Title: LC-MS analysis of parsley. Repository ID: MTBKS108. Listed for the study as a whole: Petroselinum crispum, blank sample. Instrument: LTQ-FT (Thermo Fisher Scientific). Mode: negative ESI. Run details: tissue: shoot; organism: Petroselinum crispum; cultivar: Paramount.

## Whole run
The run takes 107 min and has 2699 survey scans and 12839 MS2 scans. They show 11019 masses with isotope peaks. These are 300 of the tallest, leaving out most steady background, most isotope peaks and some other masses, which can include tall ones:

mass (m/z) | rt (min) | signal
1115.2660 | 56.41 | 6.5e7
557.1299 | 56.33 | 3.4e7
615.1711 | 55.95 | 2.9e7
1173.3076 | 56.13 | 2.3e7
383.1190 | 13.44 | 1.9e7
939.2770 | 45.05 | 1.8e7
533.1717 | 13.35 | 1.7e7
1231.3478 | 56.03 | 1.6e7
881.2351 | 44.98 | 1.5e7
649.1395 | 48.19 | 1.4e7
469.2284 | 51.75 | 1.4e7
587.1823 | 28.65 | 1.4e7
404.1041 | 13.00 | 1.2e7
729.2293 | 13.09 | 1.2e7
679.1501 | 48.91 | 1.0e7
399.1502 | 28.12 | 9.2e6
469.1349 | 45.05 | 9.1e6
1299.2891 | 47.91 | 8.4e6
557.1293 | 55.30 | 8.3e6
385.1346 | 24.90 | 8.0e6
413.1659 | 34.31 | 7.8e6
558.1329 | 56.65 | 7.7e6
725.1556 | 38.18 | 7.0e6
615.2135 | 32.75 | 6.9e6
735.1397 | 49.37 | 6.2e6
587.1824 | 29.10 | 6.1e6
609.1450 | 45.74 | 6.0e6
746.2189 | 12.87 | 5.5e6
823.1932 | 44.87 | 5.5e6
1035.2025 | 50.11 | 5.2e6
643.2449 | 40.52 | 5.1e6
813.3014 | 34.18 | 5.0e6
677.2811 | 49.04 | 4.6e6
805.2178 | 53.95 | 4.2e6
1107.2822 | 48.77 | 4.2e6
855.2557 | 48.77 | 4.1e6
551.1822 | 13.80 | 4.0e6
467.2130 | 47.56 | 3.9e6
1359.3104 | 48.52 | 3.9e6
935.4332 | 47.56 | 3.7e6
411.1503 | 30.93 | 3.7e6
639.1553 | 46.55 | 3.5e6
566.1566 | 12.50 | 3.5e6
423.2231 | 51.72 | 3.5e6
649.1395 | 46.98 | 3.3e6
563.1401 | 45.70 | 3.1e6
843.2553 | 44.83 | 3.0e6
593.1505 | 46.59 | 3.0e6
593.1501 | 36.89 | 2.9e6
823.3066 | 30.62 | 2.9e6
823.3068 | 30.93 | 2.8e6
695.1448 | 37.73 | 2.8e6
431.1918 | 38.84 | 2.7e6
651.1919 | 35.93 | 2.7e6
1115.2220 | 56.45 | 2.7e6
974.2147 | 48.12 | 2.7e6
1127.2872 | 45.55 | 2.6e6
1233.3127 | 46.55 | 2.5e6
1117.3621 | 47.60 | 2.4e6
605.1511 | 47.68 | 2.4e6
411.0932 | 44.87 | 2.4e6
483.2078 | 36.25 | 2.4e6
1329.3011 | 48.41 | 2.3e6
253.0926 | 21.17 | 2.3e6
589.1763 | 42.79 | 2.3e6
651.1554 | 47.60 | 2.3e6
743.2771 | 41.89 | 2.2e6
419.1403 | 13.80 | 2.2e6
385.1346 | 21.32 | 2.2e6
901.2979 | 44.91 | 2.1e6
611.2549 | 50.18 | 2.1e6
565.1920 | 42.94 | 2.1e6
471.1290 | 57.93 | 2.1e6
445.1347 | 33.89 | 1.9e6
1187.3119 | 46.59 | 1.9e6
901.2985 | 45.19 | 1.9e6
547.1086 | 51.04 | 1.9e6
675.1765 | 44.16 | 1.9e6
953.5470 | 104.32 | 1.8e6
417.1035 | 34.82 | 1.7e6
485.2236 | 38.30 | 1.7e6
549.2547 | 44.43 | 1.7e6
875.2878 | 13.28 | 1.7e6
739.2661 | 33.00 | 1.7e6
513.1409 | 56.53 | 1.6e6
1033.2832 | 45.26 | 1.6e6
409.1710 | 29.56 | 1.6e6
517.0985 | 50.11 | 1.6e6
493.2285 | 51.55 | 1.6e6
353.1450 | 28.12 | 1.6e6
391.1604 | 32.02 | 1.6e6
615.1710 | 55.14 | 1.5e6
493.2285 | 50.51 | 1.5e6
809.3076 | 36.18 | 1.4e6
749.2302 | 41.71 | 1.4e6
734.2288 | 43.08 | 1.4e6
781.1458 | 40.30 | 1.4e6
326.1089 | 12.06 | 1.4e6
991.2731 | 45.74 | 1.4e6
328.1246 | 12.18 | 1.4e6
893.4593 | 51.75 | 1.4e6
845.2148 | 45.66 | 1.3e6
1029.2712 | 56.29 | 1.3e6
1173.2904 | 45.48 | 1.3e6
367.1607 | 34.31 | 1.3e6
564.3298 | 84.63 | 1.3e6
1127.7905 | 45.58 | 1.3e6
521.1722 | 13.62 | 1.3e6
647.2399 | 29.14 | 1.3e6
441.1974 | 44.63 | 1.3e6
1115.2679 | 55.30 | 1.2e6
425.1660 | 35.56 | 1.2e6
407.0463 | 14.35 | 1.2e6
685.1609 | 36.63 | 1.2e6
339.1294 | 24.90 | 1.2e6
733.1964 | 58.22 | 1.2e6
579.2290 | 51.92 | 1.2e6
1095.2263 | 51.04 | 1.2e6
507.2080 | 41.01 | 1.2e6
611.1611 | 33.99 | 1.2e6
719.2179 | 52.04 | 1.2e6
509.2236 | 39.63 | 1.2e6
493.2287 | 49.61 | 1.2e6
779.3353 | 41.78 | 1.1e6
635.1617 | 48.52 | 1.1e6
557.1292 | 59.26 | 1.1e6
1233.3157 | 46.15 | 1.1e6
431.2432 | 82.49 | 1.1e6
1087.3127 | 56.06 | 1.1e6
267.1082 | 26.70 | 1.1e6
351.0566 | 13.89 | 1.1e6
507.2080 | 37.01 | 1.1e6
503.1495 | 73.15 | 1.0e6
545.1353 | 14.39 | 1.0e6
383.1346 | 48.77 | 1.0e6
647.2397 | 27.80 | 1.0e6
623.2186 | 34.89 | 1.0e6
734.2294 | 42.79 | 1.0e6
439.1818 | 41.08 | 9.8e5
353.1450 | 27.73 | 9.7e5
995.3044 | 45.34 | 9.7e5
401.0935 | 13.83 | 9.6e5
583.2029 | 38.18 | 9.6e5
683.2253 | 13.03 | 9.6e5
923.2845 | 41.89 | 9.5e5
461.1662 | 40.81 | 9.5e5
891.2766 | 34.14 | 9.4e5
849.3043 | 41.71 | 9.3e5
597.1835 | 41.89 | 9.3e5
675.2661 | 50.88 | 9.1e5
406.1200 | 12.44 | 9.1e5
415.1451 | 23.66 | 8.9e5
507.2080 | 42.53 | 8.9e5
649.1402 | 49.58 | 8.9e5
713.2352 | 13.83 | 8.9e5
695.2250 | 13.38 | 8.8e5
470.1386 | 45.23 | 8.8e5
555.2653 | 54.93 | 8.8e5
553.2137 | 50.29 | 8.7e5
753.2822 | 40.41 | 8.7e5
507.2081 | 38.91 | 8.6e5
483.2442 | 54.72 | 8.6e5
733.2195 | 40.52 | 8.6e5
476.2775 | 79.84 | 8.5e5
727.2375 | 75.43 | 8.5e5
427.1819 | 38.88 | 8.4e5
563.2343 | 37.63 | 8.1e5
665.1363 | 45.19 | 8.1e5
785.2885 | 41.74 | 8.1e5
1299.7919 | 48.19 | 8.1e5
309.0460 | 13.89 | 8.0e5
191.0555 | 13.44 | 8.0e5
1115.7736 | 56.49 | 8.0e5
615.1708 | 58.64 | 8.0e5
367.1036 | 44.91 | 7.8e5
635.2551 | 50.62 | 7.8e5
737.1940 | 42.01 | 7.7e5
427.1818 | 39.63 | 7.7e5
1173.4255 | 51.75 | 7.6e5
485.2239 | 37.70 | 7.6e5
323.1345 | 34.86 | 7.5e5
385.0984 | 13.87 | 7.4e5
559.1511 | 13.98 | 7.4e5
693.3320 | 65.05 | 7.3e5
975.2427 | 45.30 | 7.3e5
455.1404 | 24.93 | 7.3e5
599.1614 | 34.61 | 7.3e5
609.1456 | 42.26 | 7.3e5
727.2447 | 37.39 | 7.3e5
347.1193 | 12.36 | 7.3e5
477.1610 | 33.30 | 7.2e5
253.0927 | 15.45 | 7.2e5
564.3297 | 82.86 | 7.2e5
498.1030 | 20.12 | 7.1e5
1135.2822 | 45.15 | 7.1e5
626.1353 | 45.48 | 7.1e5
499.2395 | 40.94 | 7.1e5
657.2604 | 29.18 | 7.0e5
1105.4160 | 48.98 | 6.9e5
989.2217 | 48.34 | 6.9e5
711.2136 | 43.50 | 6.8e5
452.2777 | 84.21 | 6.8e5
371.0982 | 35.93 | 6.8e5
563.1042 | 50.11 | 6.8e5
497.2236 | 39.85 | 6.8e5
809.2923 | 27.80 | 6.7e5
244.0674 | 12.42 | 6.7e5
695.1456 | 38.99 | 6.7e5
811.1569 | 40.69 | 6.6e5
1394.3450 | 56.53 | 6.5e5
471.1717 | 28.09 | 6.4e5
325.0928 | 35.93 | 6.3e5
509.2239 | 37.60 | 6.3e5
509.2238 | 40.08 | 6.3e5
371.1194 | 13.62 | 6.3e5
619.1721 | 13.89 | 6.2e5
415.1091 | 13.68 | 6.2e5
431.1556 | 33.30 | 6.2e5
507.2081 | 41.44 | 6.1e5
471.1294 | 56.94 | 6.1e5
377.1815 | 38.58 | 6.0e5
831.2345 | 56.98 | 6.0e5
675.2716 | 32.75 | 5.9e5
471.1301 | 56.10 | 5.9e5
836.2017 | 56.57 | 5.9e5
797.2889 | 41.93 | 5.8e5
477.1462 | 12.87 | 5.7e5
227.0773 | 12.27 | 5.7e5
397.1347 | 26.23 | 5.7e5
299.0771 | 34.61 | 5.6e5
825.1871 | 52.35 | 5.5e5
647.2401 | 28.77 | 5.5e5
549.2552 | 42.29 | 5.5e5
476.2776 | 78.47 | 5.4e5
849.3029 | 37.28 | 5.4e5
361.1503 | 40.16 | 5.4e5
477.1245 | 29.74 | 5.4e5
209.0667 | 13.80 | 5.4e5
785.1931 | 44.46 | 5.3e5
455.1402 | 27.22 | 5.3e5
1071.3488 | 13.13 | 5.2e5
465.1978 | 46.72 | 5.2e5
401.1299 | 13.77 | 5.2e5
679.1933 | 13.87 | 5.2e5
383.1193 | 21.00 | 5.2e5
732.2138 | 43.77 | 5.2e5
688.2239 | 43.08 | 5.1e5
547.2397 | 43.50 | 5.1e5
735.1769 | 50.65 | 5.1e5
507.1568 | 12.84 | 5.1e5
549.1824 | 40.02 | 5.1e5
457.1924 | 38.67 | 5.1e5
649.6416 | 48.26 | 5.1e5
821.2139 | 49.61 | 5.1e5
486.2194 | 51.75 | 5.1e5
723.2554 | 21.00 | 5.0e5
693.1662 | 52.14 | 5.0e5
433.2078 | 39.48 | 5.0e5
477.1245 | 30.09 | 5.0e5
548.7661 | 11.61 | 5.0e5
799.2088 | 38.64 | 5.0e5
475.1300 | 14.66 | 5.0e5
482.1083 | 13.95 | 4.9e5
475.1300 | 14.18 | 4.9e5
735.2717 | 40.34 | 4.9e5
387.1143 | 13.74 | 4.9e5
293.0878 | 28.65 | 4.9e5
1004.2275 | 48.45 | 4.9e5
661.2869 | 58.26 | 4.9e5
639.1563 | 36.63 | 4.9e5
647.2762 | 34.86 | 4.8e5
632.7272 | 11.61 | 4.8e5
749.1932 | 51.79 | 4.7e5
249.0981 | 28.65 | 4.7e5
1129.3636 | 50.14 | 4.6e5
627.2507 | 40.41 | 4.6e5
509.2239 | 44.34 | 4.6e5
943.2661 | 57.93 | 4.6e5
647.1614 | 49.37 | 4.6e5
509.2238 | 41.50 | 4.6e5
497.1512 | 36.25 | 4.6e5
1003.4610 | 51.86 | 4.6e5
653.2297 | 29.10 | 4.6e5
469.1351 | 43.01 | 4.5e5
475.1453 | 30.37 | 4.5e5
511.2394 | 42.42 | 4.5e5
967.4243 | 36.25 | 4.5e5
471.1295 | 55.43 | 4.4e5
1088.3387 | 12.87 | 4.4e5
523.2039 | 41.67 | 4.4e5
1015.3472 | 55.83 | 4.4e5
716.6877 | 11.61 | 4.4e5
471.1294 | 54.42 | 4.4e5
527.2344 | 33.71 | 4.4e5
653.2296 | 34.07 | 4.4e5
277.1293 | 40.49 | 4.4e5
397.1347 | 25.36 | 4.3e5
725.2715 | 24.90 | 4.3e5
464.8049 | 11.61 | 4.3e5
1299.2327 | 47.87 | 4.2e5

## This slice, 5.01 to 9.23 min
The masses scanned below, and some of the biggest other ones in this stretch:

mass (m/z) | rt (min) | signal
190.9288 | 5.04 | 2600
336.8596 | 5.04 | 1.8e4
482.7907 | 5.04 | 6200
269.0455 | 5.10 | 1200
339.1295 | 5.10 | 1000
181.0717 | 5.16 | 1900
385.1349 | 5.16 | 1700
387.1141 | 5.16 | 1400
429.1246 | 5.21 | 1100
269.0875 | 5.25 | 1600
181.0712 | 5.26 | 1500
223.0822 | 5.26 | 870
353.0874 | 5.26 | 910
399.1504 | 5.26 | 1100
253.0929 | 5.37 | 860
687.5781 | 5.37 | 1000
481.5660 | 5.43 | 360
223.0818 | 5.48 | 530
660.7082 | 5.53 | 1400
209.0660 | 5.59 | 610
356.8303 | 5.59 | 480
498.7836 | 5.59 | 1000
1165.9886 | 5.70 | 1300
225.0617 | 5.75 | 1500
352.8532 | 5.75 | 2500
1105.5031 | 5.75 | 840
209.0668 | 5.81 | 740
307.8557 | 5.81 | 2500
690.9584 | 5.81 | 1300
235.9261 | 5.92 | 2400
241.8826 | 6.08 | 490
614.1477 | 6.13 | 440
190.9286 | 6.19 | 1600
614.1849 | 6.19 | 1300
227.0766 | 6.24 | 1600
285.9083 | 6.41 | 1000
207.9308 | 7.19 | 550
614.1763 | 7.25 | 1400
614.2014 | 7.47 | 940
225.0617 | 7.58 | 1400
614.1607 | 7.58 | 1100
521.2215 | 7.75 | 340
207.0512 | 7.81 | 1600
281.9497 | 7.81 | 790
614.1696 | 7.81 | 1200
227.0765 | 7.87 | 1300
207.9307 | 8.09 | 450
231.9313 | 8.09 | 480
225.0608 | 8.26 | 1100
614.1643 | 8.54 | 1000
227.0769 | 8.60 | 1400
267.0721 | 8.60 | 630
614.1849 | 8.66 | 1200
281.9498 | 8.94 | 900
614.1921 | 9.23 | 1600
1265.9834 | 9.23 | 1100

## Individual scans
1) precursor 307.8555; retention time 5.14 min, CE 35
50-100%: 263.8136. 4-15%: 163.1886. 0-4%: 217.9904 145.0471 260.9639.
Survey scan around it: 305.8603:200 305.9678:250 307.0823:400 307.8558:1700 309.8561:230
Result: Likely inorganic or metal-containing ion.

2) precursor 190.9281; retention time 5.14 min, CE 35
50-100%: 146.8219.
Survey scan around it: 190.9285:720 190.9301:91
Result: Likely inorganic or metal-containing ion.

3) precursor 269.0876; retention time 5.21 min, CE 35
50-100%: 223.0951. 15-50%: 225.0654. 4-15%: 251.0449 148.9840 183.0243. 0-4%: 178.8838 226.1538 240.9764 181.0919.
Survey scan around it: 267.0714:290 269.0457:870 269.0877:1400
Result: Ion formula probably C9H17O9-. Another ion of the same compound would help confirm this. Some main peaks are unassigned, so the spectrum may be mixed.

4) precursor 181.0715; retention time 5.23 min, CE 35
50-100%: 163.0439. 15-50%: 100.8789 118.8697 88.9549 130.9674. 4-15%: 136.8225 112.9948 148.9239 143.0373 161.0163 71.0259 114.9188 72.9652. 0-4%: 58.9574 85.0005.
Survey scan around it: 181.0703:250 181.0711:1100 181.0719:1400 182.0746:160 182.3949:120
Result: Ion formula C6H13O6-; adduct and structure open. This scan alone may not settle the call. Some main peaks are unassigned, so the spectrum may be mixed. The spectrum may be mixed.

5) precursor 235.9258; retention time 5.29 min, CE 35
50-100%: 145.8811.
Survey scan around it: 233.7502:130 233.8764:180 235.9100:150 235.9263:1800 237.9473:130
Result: Likely inorganic or metal-containing ion.

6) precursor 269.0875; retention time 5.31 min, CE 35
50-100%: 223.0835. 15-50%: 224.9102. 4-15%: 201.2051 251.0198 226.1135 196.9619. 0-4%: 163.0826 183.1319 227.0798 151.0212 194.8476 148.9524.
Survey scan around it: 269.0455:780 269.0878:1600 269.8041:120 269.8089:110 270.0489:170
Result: Ion formula probably C9H17O9-. This scan alone may not settle the call.

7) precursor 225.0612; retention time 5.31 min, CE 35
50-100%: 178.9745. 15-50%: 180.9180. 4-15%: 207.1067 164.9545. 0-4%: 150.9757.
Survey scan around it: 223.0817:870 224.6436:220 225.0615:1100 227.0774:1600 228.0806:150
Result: Ion formula C7H13O8-; adduct and structure open. This scan alone may not settle the call. Some main peaks are unassigned, so the spectrum may be mixed.

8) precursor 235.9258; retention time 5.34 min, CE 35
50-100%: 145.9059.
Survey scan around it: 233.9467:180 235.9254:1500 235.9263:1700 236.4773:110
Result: Likely inorganic or metal-containing ion.

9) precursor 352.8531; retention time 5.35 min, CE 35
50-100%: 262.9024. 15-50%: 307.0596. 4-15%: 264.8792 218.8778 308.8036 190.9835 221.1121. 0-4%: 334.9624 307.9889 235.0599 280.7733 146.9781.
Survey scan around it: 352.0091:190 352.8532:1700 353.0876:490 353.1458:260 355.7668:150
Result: Likely inorganic or metal-containing ion.

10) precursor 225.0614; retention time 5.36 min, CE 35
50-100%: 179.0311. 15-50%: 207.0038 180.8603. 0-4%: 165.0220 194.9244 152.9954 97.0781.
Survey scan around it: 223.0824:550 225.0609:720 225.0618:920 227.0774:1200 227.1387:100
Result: Ion formula C7H13O8-; adduct and structure open. This scan alone may not settle the call. Some main peaks are unassigned, so the spectrum may be mixed.

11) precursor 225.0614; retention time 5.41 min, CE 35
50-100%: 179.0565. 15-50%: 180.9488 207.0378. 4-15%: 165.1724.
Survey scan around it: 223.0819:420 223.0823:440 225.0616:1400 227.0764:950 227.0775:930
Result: Ion formula C7H13O8-; adduct and structure open.
Peak formulas, by exact mass:
- 179.0565 = C6H11O6- loss of CH2O2

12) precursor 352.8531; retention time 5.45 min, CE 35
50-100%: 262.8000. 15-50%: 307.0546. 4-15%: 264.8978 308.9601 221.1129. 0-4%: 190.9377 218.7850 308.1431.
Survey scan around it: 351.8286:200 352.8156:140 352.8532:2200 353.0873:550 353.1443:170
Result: Likely inorganic or metal-containing ion.

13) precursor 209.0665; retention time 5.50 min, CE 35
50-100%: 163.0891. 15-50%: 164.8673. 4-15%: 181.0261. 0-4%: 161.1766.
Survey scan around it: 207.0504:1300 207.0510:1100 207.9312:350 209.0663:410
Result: Ion formula probably C7H13O7-. Another ion of the same compound would help confirm this. Some main peaks are unassigned, so the spectrum may be mixed.

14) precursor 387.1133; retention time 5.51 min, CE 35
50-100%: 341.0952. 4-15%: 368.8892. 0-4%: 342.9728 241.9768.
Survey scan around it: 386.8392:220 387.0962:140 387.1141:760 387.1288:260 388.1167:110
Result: Ion formula probably C13H23O13-. This scan alone may not settle the call. Some main peaks are unassigned, so the spectrum may be mixed.

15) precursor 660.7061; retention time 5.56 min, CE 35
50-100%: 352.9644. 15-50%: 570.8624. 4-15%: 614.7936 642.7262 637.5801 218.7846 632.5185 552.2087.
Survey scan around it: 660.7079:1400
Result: Likely inorganic or metal-containing ion.

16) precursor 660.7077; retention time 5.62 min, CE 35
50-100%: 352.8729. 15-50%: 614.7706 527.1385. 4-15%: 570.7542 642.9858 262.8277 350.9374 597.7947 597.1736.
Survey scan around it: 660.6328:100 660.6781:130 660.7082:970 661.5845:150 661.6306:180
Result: Likely inorganic or metal-containing ion.

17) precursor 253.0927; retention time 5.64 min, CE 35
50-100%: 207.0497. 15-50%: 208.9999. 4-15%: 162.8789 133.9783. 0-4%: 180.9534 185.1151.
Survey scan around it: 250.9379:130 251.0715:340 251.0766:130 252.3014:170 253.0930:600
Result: Ion formula probably C9H17O8-.

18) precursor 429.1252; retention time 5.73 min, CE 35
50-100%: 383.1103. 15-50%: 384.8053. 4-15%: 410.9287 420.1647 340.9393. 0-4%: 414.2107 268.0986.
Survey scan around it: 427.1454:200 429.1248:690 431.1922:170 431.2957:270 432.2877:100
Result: Candidate ion formulas, none certain: C19H26ClN2O5S- 0.14. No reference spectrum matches.

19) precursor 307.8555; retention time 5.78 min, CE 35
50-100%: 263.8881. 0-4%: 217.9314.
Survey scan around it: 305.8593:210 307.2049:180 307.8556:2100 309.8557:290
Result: Likely inorganic or metal-containing ion.

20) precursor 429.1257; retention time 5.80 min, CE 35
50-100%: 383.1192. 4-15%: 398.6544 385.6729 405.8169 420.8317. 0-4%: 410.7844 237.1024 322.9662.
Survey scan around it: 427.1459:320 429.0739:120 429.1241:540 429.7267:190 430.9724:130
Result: Precursor loses CH2O2 to 383.1192. Candidate ion formulas, none certain: C16H21N4O10- 0.35. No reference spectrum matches.

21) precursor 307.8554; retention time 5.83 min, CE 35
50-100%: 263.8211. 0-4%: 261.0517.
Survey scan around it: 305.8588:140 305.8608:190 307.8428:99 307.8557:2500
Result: Likely inorganic or metal-containing ion.

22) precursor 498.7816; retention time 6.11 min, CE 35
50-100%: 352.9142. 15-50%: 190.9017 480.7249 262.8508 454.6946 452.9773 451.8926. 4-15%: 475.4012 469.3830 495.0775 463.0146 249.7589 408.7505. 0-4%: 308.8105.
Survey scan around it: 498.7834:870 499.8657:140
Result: Likely inorganic or metal-containing ion.

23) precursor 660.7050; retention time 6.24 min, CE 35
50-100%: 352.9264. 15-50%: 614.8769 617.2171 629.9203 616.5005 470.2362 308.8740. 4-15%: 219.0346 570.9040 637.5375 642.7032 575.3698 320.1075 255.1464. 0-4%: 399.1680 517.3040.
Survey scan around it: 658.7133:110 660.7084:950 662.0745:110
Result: Likely inorganic or metal-containing ion.

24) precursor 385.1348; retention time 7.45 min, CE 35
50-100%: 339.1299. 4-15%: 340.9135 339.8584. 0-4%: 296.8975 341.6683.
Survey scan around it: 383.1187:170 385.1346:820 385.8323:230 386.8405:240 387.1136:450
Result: Ion formula C14H25O12-; adduct and structure open.
Peak formulas, by exact mass:
- 339.1299 = C13H23O10- loss of CH2O2

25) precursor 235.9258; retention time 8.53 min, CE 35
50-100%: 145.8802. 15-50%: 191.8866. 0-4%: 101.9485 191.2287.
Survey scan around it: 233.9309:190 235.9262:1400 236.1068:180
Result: Likely inorganic or metal-containing ion.

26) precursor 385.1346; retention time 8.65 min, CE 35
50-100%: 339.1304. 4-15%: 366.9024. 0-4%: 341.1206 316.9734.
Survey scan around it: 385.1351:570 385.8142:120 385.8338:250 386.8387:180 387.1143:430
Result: Ion formula probably C14H25O12-.
Peak formulas, by exact mass:
- 339.1304 = C13H23O10- loss of CH2O2

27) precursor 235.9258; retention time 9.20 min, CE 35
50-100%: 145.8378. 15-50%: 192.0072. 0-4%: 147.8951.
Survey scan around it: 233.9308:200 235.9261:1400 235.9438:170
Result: Likely inorganic or metal-containing ion.

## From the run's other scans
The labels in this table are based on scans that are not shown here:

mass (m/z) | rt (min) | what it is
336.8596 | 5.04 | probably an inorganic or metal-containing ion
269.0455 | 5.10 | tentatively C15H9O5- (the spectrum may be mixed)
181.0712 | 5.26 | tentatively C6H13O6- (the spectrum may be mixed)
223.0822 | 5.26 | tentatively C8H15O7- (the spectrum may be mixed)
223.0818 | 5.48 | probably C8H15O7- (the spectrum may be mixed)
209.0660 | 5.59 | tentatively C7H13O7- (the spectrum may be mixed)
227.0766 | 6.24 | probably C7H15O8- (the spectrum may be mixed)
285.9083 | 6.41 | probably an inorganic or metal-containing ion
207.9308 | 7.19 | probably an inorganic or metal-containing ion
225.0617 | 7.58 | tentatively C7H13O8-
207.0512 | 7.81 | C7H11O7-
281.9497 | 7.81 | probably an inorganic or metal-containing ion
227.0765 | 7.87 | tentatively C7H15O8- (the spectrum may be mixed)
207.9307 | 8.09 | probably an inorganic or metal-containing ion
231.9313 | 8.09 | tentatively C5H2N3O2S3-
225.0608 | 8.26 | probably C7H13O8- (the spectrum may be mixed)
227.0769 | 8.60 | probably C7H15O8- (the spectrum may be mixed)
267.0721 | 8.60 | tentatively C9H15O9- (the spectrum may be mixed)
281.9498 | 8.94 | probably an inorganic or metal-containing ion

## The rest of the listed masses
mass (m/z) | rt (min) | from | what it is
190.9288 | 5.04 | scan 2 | probably an inorganic or metal-containing ion
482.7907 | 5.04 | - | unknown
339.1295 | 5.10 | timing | probably an in-source fragment of the molecule that gives 385.1349 (C14H25O12-)
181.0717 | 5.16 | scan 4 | probably C6H13O6- (the spectrum may be mixed)
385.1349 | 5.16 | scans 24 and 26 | C14H25O12-
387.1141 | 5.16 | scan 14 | tentatively C13H23O13- (the spectrum may be mixed)
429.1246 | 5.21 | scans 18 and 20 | unknown
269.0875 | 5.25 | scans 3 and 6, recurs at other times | tentatively C9H17O9- (the spectrum may be mixed) (perhaps background, or a peak's tail)
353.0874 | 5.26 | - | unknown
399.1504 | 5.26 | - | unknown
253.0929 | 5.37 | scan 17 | tentatively C9H17O8-
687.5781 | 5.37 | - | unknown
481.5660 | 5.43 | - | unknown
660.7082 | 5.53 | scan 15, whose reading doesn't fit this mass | unknown
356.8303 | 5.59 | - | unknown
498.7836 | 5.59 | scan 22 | probably an inorganic or metal-containing ion
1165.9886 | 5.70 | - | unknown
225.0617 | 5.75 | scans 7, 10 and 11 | probably C7H13O8- (the spectrum may be mixed)
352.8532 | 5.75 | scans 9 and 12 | probably an inorganic or metal-containing ion
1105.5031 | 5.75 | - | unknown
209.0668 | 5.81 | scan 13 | tentatively C7H13O7- (the spectrum may be mixed)
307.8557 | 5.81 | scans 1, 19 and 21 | probably an inorganic or metal-containing ion
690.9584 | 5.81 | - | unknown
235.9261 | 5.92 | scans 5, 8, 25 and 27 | probably an inorganic or metal-containing ion
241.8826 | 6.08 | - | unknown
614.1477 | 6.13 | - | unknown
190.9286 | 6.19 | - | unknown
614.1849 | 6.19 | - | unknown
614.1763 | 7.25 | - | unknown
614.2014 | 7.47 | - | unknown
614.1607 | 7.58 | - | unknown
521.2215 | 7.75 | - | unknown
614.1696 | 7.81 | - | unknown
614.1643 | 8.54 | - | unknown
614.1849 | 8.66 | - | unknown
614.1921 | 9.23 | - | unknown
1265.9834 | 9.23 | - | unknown